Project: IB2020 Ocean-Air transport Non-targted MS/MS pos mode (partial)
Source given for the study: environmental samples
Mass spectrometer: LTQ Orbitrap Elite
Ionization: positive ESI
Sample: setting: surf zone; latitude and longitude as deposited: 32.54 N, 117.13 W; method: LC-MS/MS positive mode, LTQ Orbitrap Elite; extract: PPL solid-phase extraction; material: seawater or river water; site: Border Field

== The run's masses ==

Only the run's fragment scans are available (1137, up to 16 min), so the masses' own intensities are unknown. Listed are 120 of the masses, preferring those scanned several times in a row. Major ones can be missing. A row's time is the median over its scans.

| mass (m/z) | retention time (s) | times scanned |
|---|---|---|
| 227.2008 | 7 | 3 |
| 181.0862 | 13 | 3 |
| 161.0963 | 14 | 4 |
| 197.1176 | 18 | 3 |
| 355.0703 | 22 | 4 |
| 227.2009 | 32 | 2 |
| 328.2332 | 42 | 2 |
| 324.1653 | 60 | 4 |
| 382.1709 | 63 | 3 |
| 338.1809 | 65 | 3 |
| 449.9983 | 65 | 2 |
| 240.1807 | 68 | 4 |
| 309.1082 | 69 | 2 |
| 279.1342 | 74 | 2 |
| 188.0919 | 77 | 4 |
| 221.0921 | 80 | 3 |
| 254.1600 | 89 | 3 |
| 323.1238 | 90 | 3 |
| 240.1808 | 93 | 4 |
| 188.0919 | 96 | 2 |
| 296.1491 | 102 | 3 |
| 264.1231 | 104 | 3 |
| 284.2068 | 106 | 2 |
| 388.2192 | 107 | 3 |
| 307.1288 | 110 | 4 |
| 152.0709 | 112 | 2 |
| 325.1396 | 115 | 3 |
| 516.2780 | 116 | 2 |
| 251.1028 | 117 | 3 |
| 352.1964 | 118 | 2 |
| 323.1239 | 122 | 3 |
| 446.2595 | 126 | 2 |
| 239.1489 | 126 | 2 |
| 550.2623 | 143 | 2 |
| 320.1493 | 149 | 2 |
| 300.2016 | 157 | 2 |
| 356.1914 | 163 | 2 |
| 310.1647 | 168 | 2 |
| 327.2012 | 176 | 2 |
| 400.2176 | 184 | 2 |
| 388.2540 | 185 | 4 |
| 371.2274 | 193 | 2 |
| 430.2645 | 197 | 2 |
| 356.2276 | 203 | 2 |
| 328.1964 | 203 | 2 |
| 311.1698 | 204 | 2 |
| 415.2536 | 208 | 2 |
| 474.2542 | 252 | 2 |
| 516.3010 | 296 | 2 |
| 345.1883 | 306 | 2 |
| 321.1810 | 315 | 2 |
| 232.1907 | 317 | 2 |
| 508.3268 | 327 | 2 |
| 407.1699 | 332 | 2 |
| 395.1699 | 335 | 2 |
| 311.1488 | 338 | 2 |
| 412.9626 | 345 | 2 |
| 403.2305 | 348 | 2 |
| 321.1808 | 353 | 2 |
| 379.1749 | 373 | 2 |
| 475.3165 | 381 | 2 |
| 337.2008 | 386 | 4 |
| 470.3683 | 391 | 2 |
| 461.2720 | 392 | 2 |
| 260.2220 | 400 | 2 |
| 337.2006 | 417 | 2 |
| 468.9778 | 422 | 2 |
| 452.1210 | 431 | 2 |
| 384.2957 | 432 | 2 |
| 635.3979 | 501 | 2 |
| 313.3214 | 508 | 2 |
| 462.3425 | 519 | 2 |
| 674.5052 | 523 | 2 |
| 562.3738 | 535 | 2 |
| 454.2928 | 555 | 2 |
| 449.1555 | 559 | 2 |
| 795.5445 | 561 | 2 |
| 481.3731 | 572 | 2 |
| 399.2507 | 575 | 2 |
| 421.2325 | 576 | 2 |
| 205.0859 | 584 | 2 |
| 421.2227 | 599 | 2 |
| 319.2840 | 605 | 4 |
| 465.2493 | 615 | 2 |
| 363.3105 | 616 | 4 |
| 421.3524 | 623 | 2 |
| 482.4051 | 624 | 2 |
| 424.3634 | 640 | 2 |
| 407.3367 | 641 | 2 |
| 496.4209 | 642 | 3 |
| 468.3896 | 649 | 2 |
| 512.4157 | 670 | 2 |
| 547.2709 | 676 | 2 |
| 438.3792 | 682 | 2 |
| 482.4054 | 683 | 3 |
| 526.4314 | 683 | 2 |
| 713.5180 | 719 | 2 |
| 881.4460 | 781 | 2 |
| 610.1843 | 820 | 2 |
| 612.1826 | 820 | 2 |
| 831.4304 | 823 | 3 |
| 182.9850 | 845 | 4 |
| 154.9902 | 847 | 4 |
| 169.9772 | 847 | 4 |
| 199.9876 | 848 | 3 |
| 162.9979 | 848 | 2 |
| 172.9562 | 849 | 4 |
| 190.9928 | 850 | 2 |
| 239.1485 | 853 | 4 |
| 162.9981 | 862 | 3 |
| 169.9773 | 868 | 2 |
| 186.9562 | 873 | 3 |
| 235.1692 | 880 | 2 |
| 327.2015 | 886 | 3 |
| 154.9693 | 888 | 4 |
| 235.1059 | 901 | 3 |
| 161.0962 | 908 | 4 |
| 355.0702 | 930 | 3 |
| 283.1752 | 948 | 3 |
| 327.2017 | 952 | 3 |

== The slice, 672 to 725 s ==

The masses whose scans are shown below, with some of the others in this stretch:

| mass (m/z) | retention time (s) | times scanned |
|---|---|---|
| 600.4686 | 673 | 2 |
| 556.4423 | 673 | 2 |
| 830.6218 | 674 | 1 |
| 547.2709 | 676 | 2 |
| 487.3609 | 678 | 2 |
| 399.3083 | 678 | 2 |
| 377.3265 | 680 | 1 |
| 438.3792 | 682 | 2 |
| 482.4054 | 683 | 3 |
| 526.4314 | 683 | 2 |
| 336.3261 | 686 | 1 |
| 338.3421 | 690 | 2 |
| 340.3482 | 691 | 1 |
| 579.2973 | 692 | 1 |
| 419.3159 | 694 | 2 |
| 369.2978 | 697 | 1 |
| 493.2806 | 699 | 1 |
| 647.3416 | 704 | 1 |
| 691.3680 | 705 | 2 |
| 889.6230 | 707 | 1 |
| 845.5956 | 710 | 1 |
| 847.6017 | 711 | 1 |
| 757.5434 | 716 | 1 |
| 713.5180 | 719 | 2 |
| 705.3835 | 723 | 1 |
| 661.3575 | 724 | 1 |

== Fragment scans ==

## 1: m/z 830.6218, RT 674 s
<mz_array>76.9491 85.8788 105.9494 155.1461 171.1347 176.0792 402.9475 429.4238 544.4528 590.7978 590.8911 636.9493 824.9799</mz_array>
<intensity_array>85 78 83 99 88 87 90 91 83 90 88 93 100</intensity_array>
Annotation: Ion formula probably C42H88NO14+. This scan alone may not settle the call.

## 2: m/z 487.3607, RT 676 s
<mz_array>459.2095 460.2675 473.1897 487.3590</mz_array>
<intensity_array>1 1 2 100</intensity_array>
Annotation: The ion is C25H52NaO7+. Another ion of the same compound would help confirm this.

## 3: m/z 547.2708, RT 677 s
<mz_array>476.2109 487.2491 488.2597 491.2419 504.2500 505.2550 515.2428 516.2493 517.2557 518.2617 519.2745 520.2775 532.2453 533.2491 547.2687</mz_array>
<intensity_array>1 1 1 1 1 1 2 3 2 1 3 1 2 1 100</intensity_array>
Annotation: Ion formula probably C34H35N4O3+. (p = 0.54).
Peaks:
547.2687 C34H35N4O3+ (precursor)
532.2453 C33H32N4O3+•
519.2745 C33H35N4O2+ loss of CO
516.2493 C33H32N4O2+•
515.2428 C33H31N4O2+ loss of CH4O
491.2419 C31H31N4O2+ loss of C3H4O
476.2109 C34H26N3+
Candidates for C34H34N4O3 [M+H]+, with the chance of each:
C=CC1=C(C)C2=NC1=CC1=NC(=CC3=C(C)C4=C(O)C5(OC)C(=O)CCC6C(=C5C4=N3)NC(=C2)C6C)C(CC)=C1C (0.45)
not listed (0.55)

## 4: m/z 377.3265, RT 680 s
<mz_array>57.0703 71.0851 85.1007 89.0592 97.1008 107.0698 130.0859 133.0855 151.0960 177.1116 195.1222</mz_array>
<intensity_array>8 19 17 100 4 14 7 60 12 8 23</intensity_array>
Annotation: Tentatively 2-[2-[2-(2-tridecoxyethoxy)ethoxy]ethoxy]ethanol, CCCCCCCCCCCCCOCCOCCOCCOCCO or a related isomer (C21H44O5, [M+H]+). (p = 0.57). Likely class: Organooxygen compounds.
Peaks:
195.1222 C8H19O5+ loss of C13H26
151.0960 C6H15O4+
107.0698 C4H11O3+
97.1008 C7H13+
85.1007 C6H13+
71.0851 C5H11+
57.0703 C4H9+

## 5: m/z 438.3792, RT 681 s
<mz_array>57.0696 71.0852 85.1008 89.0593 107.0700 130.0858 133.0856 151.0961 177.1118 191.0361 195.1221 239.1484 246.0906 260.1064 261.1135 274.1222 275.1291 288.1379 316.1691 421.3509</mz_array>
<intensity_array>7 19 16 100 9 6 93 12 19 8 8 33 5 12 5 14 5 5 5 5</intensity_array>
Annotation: C23H52NO6+; most likely C23H48O6 as [M+NH4]+. No structure assigned. (p = 0.85). Likely class: Organooxygen compounds.
Peaks:
421.3509 C23H49O6+ loss of NH3
239.1484 C10H23O6+ loss of C13H29N
195.1221 C8H19O5+
151.0961 C6H15O4+
107.0700 C4H11O3+
85.1008 C6H13+
71.0852 C5H11+
57.0696 C4H9+
Candidates for C23H48O6 [M+NH4]+, with the chance of each:
2-[2-[2-[2-(2-tridecoxyethoxy)ethoxy]ethoxy]ethoxy]ethanol, CCCCCCCCCCCCCOCCOCCOCCOCCOCCO (0.20)
CCCCCCCCCCCC(C)OCCOCCOCCOCCOCCO (in silico) (0.11)
not listed (0.69)

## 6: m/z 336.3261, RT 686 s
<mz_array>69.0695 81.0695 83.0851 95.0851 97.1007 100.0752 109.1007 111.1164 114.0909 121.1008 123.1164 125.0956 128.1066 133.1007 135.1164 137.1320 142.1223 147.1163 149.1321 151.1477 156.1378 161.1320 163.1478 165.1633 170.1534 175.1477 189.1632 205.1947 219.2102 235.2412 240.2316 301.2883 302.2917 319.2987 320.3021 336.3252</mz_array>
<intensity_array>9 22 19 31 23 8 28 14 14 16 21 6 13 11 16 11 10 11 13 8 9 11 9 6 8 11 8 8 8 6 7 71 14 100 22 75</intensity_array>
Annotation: A weak lead: FA 22:2 amide, C22H41NO, [M+H]+. (p = 0.62).
Peaks:
336.3252 C22H42NO+ (precursor)
319.2987 C22H39O+ loss of NH3
301.2883 C22H37+ loss of H2O + NH3
240.2316 C15H30NO+ loss of C7H12
235.2412 C17H31+ loss of C5H11NO
219.2102 C16H27+ loss of C6H15NO
205.1947 C15H25+ loss of C7H17NO
175.1477 C13H19+
170.1534 C10H20NO+ loss of C12H22
165.1633 C12H21+ loss of C10H21NO
163.1478 C12H19+ loss of C10H23NO
161.1320 C12H17+
156.1378 C9H18NO+ loss of C13H24
151.1477 C11H19+ loss of C11H23NO
149.1321 C11H17+ loss of C11H25NO
147.1163 C11H15+
142.1223 C8H16NO+ loss of C14H26
137.1320 C10H17+ loss of C12H25NO
135.1164 C10H15+
133.1007 C10H13+
128.1066 C7H14NO+
125.0956 C8H13O+
123.1164 C9H15+
121.1008 C9H13+
114.0909 C6H12NO+
111.1164 C8H15+
109.1007 C8H13+
100.0752 C5H10NO+
97.1007 C7H13+
95.0851 C7H11+
83.0851 C6H11+
81.0695 C6H9+
69.0695 C5H9+

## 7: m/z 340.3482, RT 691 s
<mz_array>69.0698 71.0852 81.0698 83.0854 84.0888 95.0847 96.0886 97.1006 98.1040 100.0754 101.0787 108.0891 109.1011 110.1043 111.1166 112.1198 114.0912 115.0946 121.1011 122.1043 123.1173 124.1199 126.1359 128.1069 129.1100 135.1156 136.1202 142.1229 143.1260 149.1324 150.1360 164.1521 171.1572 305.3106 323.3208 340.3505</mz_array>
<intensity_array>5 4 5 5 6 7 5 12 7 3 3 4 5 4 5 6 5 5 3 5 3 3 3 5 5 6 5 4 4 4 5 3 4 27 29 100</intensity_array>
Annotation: Precursor loses NH3 to 323.3208, H2O + NH3 to 305.3106. Fragments with one fitting formula: 128.1069 C7H14NO+, 121.1011 C9H13+, 114.0912 C6H12NO+, 111.1166 C8H15+, 109.1011 C8H13+, 100.0754 C5H10NO+, 97.1006 C7H13+, 83.0854 C6H11+, 81.0698 C6H9+, 71.0852 C5H11+, 69.0698 C5H9+.

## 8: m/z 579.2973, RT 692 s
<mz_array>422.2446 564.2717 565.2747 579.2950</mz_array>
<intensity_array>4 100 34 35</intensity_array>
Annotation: C35H39N4O4+; most likely C35H38N4O4 as [M+H]+. No structure assigned. (p = 0.73).
Peaks:
579.2950 C35H39N4O4+ (precursor)
564.2717 C34H36N4O4+•
Candidates for C35H38N4O4 [M+H]+, with the chance of each:
CCC1=C(C)C2=NC1=CC1=C(C)C3=C(O)CC(=C4NC(=C(C)C5=NC(=C2)C(C(C)=O)=C5C)C(C)C4CCC(=O)OC)C3=N1 (0.14)
CCC(O)=C1C2=NC(=C1C)C=C1NC(=C3CC(=O)C4=C(C)C(=CC5=NC(=C2)C(C)=C5CC)N=C34)C(CCC(=O)OC)C1C (0.09)
not listed (0.77)

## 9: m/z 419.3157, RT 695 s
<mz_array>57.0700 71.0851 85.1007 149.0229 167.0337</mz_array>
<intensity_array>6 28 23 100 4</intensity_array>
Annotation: Formula candidates: C26H43O4+ 0.90. If right, neutral C26H42O4, [M+H]+. If C26H43O4+: assigned product ions: 167.0337 C8H7O4+, 149.0229 C8H5O3+, 85.1007 C6H13+, 71.0851 C5H11+, 57.0700 C4H9+.

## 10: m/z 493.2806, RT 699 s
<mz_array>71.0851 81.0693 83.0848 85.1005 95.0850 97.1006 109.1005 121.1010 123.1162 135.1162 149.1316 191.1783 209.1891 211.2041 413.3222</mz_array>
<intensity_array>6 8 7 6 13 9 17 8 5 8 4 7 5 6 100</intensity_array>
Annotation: Ion formula probably C22H46NaO8S+. (p = 0.68).
Peaks:
413.3222 C22H46NaO5+ loss of SO3
211.2041 C14H27O+
209.1891 C14H25O+
191.1783 C14H23+
149.1316 C11H17+
135.1162 C10H15+
123.1162 C9H15+
121.1010 C9H13+
109.1005 C8H13+
97.1006 C7H13+
95.0850 C7H11+
85.1005 C6H13+
83.0848 C6H11+
81.0693 C6H9+
71.0851 C5H11+
Candidates for C22H46O8S [M+Na]+, with the chance of each:
CCCCCCCCCCCCCCOCCOCCOCCOCCOS(=O)(=O)O (0.17)
CCCCCCCCCCCCCCCCOCC(O)COCC(O)COS(=O)(=O)O (in silico) (0.03)
not listed (0.80)

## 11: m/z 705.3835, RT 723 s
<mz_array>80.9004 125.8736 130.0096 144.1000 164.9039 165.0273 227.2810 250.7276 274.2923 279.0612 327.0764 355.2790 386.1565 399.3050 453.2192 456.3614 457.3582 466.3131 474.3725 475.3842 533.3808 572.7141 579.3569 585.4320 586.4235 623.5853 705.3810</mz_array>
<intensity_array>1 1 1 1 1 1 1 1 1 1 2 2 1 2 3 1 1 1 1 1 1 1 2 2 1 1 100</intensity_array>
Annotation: Ion formula probably C36H58NaO12+. This scan alone may not settle the call.

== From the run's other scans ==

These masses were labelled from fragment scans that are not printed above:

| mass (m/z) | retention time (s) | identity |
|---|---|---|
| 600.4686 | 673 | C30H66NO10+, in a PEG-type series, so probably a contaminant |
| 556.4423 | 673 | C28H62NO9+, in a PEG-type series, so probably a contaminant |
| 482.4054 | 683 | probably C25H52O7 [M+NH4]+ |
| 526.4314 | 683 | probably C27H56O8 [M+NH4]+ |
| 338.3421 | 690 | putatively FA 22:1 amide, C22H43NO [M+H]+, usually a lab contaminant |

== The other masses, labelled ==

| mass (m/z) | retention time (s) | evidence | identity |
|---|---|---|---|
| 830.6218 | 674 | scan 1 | tentatively C42H88NO14+ |
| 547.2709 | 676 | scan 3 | tentatively C34H35N4O3+ |
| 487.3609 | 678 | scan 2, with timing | probably [M+Na]+ of the molecule that gives 482.4054 (C25H52O7) |
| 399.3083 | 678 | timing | probably [M+Na]+ of the molecule that gives 377.3265 (C21H44O5), usually a lab contaminant |
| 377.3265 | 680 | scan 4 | tentatively 2-[2-[2-(2-tridecoxyethoxy)ethoxy]ethoxy]ethanol or an isomer, C21H44O5 [M+H]+, usually a lab contaminant |
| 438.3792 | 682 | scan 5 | probably C23H48O6 [M+NH4]+ |
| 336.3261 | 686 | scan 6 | tentatively FA 22:2 amide, C22H41NO [M+H]+, usually a lab contaminant |
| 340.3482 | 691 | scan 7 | unassigned |
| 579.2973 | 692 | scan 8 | probably C35H38N4O4 [M+H]+ |
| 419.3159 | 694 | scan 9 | unassigned |
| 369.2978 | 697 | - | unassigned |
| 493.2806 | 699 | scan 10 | tentatively C22H46NaO8S+ |
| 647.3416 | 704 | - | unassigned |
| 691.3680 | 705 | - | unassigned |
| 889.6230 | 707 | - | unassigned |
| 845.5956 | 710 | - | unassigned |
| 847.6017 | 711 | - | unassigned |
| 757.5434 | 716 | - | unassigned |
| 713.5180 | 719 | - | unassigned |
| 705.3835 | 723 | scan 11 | tentatively C36H58NaO12+ |
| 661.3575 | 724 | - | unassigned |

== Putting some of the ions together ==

- At 680 s, 2 masses probably come from one molecule, tentatively 2-[2-[2-(2-tridecoxyethoxy)ethoxy]ethoxy]ethanol or an isomer (C21H44O5), usually a lab contaminant: 377.3265 [M+H]+ and 399.3083 [M+Na]+.
- At 683 s, 2 masses probably come from one molecule, C25H52O7: 482.4054 [M+NH4]+ and 487.3609 [M+Na]+.